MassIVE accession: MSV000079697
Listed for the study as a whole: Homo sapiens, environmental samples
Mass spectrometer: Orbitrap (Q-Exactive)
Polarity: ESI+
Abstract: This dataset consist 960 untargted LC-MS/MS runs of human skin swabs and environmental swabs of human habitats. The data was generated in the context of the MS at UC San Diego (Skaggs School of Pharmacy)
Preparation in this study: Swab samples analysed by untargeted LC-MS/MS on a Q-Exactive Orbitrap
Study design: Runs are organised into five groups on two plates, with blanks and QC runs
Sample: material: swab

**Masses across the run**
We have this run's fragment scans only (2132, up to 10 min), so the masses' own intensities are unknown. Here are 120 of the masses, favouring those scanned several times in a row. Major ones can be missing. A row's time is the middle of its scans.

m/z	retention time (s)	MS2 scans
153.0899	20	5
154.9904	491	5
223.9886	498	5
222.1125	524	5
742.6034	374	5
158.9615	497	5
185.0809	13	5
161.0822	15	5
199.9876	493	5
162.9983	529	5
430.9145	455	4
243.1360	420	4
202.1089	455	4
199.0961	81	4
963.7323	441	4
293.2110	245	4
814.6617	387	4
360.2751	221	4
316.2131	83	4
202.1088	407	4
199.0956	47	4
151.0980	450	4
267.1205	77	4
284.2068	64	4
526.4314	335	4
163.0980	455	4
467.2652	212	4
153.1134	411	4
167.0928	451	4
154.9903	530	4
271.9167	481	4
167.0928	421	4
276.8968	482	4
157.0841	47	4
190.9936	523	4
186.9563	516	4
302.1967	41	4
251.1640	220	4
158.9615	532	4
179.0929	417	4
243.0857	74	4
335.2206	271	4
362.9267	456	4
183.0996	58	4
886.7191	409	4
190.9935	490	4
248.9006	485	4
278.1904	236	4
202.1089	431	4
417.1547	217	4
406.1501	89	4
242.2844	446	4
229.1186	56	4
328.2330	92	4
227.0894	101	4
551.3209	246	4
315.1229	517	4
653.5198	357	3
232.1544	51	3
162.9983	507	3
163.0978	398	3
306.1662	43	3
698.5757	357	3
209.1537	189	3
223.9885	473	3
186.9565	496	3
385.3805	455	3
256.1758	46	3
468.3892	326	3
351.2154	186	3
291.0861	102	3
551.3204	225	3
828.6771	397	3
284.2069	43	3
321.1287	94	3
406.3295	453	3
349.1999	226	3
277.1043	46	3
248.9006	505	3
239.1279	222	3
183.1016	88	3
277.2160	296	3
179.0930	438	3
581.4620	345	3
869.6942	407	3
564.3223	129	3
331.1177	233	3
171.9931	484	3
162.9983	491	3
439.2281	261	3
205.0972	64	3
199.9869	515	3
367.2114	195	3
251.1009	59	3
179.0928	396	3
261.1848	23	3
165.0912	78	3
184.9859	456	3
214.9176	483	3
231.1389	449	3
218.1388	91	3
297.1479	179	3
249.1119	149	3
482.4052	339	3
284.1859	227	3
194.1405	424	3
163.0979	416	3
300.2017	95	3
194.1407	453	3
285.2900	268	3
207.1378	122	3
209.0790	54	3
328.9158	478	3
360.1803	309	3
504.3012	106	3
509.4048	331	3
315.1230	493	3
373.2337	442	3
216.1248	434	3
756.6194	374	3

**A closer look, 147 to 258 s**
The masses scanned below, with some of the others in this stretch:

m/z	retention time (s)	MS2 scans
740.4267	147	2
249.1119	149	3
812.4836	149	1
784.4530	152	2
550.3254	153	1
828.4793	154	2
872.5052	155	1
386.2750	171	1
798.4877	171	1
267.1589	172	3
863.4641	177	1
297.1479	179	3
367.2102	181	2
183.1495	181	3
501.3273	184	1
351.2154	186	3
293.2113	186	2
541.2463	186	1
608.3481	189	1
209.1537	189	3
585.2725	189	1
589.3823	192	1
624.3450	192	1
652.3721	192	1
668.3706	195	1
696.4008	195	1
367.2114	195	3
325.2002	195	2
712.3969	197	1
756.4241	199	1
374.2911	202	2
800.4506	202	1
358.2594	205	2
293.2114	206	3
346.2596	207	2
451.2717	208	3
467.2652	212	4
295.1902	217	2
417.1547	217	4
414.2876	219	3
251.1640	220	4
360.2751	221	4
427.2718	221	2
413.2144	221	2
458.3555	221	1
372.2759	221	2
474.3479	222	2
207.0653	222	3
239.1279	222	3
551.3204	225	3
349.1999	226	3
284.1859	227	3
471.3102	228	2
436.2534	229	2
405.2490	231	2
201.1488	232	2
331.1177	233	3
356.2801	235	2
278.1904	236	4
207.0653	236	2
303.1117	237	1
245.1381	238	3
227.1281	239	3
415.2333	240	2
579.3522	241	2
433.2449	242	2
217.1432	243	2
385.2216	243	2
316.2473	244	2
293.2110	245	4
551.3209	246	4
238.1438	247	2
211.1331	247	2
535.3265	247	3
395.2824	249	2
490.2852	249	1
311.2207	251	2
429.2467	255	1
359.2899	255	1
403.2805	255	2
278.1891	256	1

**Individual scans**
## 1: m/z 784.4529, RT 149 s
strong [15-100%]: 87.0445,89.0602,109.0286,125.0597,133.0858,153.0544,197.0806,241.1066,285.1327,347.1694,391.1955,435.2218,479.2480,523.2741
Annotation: By mass alone: 153.0544 C8H9O3+, 133.0858 C6H13O3+, 125.0597 C7H9O2+, 109.0286 C6H5O2+, 89.0602 C4H9O2+, 87.0445 C4H7O2+. Possible markers: 133.0858 (polyethylene glycol unit), 89.0602 (polyethylene glycol unit).

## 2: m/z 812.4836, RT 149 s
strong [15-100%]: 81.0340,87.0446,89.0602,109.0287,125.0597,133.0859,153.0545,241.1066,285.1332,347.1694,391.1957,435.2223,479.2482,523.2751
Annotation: By mass alone: 153.0545 C8H9O3+, 133.0859 C6H13O3+, 125.0597 C7H9O2+, 109.0287 C6H5O2+, 89.0602 C4H9O2+, 87.0446 C4H7O2+, 81.0340 C5H5O+. Possible markers: 133.0859 (polyethylene glycol unit), 89.0602 (polyethylene glycol unit).

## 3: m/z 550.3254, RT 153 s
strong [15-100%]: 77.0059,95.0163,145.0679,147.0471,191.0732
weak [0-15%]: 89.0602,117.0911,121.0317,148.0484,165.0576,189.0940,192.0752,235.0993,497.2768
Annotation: Ion formula probably C23H50NO13+. The selected precursor is its M+2 isotope peak.

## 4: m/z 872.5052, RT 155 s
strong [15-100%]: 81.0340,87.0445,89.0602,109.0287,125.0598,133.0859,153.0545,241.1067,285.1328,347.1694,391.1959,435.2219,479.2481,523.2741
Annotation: By mass alone: 153.0545 C8H9O3+, 133.0859 C6H13O3+, 125.0598 C7H9O2+, 109.0287 C6H5O2+, 89.0602 C4H9O2+, 87.0445 C4H7O2+, 81.0340 C5H5O+. Possible markers: 133.0859 (polyethylene glycol unit), 89.0602 (polyethylene glycol unit).

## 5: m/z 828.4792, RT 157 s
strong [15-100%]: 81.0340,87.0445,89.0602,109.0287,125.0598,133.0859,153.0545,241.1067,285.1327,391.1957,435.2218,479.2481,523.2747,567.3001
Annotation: By mass alone: 153.0545 C8H9O3+, 133.0859 C6H13O3+, 125.0598 C7H9O2+, 109.0287 C6H5O2+, 89.0602 C4H9O2+, 87.0445 C4H7O2+, 81.0340 C5H5O+. Possible markers: 133.0859 (polyethylene glycol unit), 89.0602 (polyethylene glycol unit).

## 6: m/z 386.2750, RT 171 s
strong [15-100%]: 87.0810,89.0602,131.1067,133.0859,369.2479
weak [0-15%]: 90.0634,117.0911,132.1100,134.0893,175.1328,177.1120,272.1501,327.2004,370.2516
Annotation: [M+NH4]+ of C17H36O8; best candidate, uncertain: CCCOCCOCCOCCOCCOCCOCCOCCO. Estimated probability 0.63. Class: Organooxygen compounds.
Annotated peaks: 87.0810: C5H11O+ | 89.0602: C4H9O2+ | 131.1067: C7H15O2+ | 133.0859: C6H13O3+ | 175.1328: C9H19O3+ | 177.1120: C8H17O4+ | 369.2479: C17H37O8+ (loss of NH3)
Chance of each structure for C17H36O8 [M+NH4]+: CCCOCCOCCOCCOCCOCCOCCOCCO, p=63% | CC(C)OCCOCCOCCOCCOCCOCCOCCO, p=6% | other, p=31%

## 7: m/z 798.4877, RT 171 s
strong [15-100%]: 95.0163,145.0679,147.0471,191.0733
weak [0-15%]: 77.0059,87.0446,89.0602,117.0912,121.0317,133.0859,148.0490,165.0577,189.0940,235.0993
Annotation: By mass alone: 133.0859 C6H13O3+, 89.0602 C4H9O2+.

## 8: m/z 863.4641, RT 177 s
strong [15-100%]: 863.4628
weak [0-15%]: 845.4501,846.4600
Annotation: Ion formula probably C37H76KO19+. Another ion of the same compound would help confirm this. Estimated probability 0.58.
Annotated peaks: 845.4501: C37H74KO18+ (loss of H2O) | 863.4628: C37H76KO19+ (precursor)

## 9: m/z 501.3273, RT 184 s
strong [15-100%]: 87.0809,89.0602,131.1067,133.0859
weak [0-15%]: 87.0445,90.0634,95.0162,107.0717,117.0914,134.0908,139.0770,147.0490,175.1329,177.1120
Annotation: Ion formula probably C23H49O11+. Estimated probability 0.59.
Annotated peaks: 87.0445: C4H7O2+ | 87.0809: C5H11O+ | 89.0602: C4H9O2+ | 117.0914: C6H13O2+ | 131.1067: C7H15O2+ | 133.0859: C6H13O3+ | 175.1329: C9H19O3+ | 177.1120: C8H17O4+
Chance of each structure for C23H48O11 [M+H]+: CCCOCCOCCOCCOCCOCCOCCOCCOCCOCCOCCO, p=15% | CC(C)OCCOCCOCCOCCOCCOCCOCCOCCOCCOCCO, p=13% | other, p=72%

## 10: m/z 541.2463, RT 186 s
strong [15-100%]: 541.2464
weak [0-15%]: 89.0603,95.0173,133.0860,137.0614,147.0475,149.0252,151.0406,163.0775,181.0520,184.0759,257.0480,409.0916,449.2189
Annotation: By mass alone: 133.0860 C6H13O3+, 89.0603 C4H9O2+. Possible markers: 133.0860 (polyethylene glycol unit), 89.0603 (polyethylene glycol unit).

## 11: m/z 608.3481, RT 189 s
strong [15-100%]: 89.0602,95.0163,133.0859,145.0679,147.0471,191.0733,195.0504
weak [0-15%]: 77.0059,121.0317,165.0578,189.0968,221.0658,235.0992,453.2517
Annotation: By mass alone: 133.0859 C6H13O3+, 89.0602 C4H9O2+. Possible markers: 133.0859 (polyethylene glycol unit), 89.0602 (polyethylene glycol unit).

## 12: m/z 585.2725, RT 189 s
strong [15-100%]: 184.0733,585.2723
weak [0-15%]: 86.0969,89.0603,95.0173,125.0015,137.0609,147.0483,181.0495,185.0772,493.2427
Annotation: By mass alone: 89.0603 C4H9O2+, 86.0969 C5H12N+.

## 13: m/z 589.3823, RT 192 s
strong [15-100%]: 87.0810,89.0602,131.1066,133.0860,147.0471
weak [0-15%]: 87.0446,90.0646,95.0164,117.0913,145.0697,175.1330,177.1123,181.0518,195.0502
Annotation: By mass alone: 133.0860 C6H13O3+, 131.1066 C7H15O2+, 117.0913 C6H13O2+, 89.0602 C4H9O2+, 87.0810 C5H11O+, 87.0446 C4H7O2+. Possible markers: 133.0860 (polyethylene glycol unit), 89.0602 (polyethylene glycol unit).

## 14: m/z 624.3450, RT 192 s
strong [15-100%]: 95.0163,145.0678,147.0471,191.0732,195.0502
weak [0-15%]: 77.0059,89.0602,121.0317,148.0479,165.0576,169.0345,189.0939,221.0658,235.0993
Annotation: By mass alone: 89.0602 C4H9O2+.

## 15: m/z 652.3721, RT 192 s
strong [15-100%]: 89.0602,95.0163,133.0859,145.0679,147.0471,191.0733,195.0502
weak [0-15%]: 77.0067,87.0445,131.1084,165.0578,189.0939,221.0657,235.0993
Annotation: By mass alone: 133.0859 C6H13O3+, 89.0602 C4H9O2+, 87.0445 C4H7O2+. Possible markers: 133.0859 (polyethylene glycol unit), 89.0602 (polyethylene glycol unit).

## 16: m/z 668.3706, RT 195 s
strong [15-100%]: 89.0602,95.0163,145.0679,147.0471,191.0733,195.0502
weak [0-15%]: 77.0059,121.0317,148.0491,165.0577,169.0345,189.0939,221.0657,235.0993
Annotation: By mass alone: 89.0602 C4H9O2+. Possible markers: 89.0602 (polyethylene glycol unit).

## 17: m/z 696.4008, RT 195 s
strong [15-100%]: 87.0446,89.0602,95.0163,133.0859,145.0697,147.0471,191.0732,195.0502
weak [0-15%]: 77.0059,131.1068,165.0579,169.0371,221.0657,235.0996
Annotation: By mass alone: 133.0859 C6H13O3+, 131.1068 C7H15O2+, 89.0602 C4H9O2+, 87.0446 C4H7O2+. Possible markers: 133.0859 (polyethylene glycol unit), 89.0602 (polyethylene glycol unit).

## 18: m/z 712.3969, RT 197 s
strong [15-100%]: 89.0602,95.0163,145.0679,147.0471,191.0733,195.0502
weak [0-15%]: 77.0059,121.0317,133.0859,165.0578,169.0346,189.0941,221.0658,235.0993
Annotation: By mass alone: 133.0859 C6H13O3+, 89.0602 C4H9O2+. Possible markers: 89.0602 (polyethylene glycol unit).

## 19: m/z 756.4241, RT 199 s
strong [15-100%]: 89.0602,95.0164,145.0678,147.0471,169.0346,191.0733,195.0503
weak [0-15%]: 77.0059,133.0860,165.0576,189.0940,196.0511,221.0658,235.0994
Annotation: By mass alone: 133.0860 C6H13O3+, 89.0602 C4H9O2+. Possible markers: 89.0602 (polyethylene glycol unit).

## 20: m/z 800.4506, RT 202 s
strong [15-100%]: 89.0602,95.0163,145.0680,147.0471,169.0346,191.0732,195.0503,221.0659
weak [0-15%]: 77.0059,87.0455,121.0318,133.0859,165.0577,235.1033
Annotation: By mass alone: 133.0859 C6H13O3+, 89.0602 C4H9O2+. Possible markers: 89.0602 (polyethylene glycol unit).

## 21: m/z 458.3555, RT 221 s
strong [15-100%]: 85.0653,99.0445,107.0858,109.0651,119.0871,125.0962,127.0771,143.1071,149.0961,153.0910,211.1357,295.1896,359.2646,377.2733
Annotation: By mass alone: 149.0961 C10H13O+, 143.1071 C8H15O2+, 125.0962 C8H13O+, 109.0651 C7H9O+, 107.0858 C8H11+, 99.0445 C5H7O2+, 85.0653 C5H9O+.

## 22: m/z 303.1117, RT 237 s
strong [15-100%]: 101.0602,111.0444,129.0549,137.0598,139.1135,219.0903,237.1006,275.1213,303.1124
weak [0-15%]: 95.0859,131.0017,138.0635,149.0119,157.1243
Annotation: By mass alone: 129.0549 C6H9O3+, 111.0444 C6H7O2+, 101.0602 C5H9O2+, 95.0859 C7H11+.

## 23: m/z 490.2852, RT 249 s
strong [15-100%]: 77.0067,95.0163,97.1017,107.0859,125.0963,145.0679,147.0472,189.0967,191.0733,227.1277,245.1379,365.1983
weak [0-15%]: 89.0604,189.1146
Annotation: By mass alone: 125.0963 C8H13O+, 107.0859 C8H11+, 97.1017 C7H13+, 89.0604 C4H9O2+.

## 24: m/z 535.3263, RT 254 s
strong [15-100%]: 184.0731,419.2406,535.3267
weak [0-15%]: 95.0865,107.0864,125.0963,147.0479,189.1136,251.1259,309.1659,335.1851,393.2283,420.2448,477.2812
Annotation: By mass alone: 125.0963 C8H13O+.

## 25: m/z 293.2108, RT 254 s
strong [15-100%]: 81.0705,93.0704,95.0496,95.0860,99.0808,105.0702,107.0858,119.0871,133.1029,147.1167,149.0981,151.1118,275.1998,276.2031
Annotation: Mass differences fit H2O to 275.1998. By mass alone: 151.1118 C10H15O+, 147.1167 C11H15+, 107.0858 C8H11+, 105.0702 C8H9+, 99.0808 C6H11O+, 95.0860 C7H11+, 95.0496 C6H7O+, 93.0704 C7H9+, 81.0705 C6H9+.

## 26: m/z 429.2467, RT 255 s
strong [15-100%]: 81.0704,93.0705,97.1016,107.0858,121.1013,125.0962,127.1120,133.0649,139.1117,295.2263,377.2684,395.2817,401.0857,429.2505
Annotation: Ion formula probably C22H37O8+. This scan alone may not settle the call. Estimated probability 0.90.
Annotated peaks: 81.0704: C6H9+ | 93.0705: C7H9+ | 97.1016: C7H13+ | 107.0858: C8H11+ | 121.1013: C9H13+ | 125.0962: C8H13O+ | 127.1120: C8H15O+ | 133.0649: C9H9O+ | 139.1117: C9H15O+ | 295.2263: C18H31O3+ (loss of C4H6O5) | 429.2505: C22H37O8+ (precursor)

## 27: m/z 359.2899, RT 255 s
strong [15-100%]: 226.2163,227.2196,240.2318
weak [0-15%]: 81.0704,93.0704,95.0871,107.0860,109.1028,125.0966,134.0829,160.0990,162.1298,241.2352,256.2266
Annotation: C19H39N2O4+; most likely C19H38N2O4 as [M+H]+. No structure assigned. Estimated probability 0.71.
Annotated peaks: 226.2163: C14H28NO+ (loss of C5H11NO3) | 240.2318: C15H30NO+ (loss of C4H9NO3) | 256.2266: C15H30NO2+ (loss of C4H9NO2)
Chance of each structure for C19H38N2O4 [M+H]+: CCCCCCCCCCCC(=O)NCCN(CCO)C(C)C(=O)O, p=14% | CCCCCCCCCCCC(=O)NCCN(CCO)CCC(=O)O, p=11% | other, p=75%

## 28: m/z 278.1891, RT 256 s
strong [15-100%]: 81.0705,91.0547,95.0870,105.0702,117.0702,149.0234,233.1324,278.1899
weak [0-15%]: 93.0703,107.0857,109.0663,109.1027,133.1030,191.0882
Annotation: Ion formula C20H24N+; adduct and structure open. This scan alone may not settle the call.

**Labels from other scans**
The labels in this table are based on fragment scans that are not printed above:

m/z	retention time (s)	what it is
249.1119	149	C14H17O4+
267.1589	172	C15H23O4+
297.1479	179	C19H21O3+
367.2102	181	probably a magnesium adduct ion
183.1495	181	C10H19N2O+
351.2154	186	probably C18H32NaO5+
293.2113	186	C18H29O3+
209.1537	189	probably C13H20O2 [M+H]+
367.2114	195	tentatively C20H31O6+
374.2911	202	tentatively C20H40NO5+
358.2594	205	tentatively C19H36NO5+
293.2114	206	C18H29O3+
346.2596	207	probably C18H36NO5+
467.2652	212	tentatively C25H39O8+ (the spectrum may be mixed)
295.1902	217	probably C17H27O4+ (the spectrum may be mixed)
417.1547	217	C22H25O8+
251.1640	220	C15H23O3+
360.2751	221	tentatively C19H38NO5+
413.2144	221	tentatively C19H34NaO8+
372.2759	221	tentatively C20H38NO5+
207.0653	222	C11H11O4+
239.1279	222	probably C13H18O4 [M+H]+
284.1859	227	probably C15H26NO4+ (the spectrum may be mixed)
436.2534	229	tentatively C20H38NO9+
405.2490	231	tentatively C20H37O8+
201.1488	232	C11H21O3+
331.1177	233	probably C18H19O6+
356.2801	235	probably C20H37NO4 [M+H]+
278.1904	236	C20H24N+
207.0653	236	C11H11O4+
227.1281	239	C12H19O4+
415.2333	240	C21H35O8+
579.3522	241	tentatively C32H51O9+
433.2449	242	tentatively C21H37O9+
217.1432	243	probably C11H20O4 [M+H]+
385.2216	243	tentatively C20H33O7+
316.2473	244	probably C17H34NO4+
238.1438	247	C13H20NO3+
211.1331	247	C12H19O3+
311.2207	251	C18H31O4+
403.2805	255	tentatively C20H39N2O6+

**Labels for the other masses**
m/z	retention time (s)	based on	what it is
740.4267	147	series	likely an ethoxylated polymer, in a series 44.026 Da apart in neutral mass
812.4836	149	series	likely an ethoxylated polymer, in a series 44.026 Da apart in neutral mass
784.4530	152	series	likely an ethoxylated polymer, in a series 44.026 Da apart in neutral mass
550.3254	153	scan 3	perhaps an isotope peak of C23H50NO13+, in a PEG-type series, so probably a contaminant
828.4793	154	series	likely an ethoxylated polymer, in a series 44.026 Da apart in neutral mass
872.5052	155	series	likely an ethoxylated polymer, in a series 44.026 Da apart in neutral mass
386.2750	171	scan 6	tentatively CCCOCCOCCOCCOCCOCCOCCOCCO, C17H36O8 [M+NH4]+, usually a lab contaminant
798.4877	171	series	likely an ethoxylated polymer, in a series 44.026 Da apart in neutral mass
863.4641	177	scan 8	tentatively C37H76KO19+, in a PEG-type series, so probably a contaminant
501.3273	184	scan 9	tentatively C23H49O11+
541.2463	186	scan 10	unassigned
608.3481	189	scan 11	unassigned
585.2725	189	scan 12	unassigned
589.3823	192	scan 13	unassigned
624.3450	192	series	likely an ethoxylated polymer, in a series 44.026 Da apart in neutral mass
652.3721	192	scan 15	unassigned
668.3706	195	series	likely an ethoxylated polymer, in a series 44.026 Da apart in neutral mass
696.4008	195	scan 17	unassigned
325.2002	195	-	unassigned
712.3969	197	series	likely an ethoxylated polymer, in a series 44.026 Da apart in neutral mass
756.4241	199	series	likely an ethoxylated polymer, in a series 44.026 Da apart in neutral mass
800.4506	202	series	likely an ethoxylated polymer, in a series 44.026 Da apart in neutral mass
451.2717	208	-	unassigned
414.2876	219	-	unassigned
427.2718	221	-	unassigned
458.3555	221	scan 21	unassigned
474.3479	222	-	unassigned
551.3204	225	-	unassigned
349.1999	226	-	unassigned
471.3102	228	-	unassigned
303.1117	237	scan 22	unassigned
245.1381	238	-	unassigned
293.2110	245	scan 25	unassigned
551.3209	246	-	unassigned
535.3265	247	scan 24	unassigned
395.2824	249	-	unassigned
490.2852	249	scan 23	unassigned
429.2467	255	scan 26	tentatively C22H37O8+
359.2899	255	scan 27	probably C19H38N2O4 [M+H]+
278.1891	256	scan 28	probably C20H24N+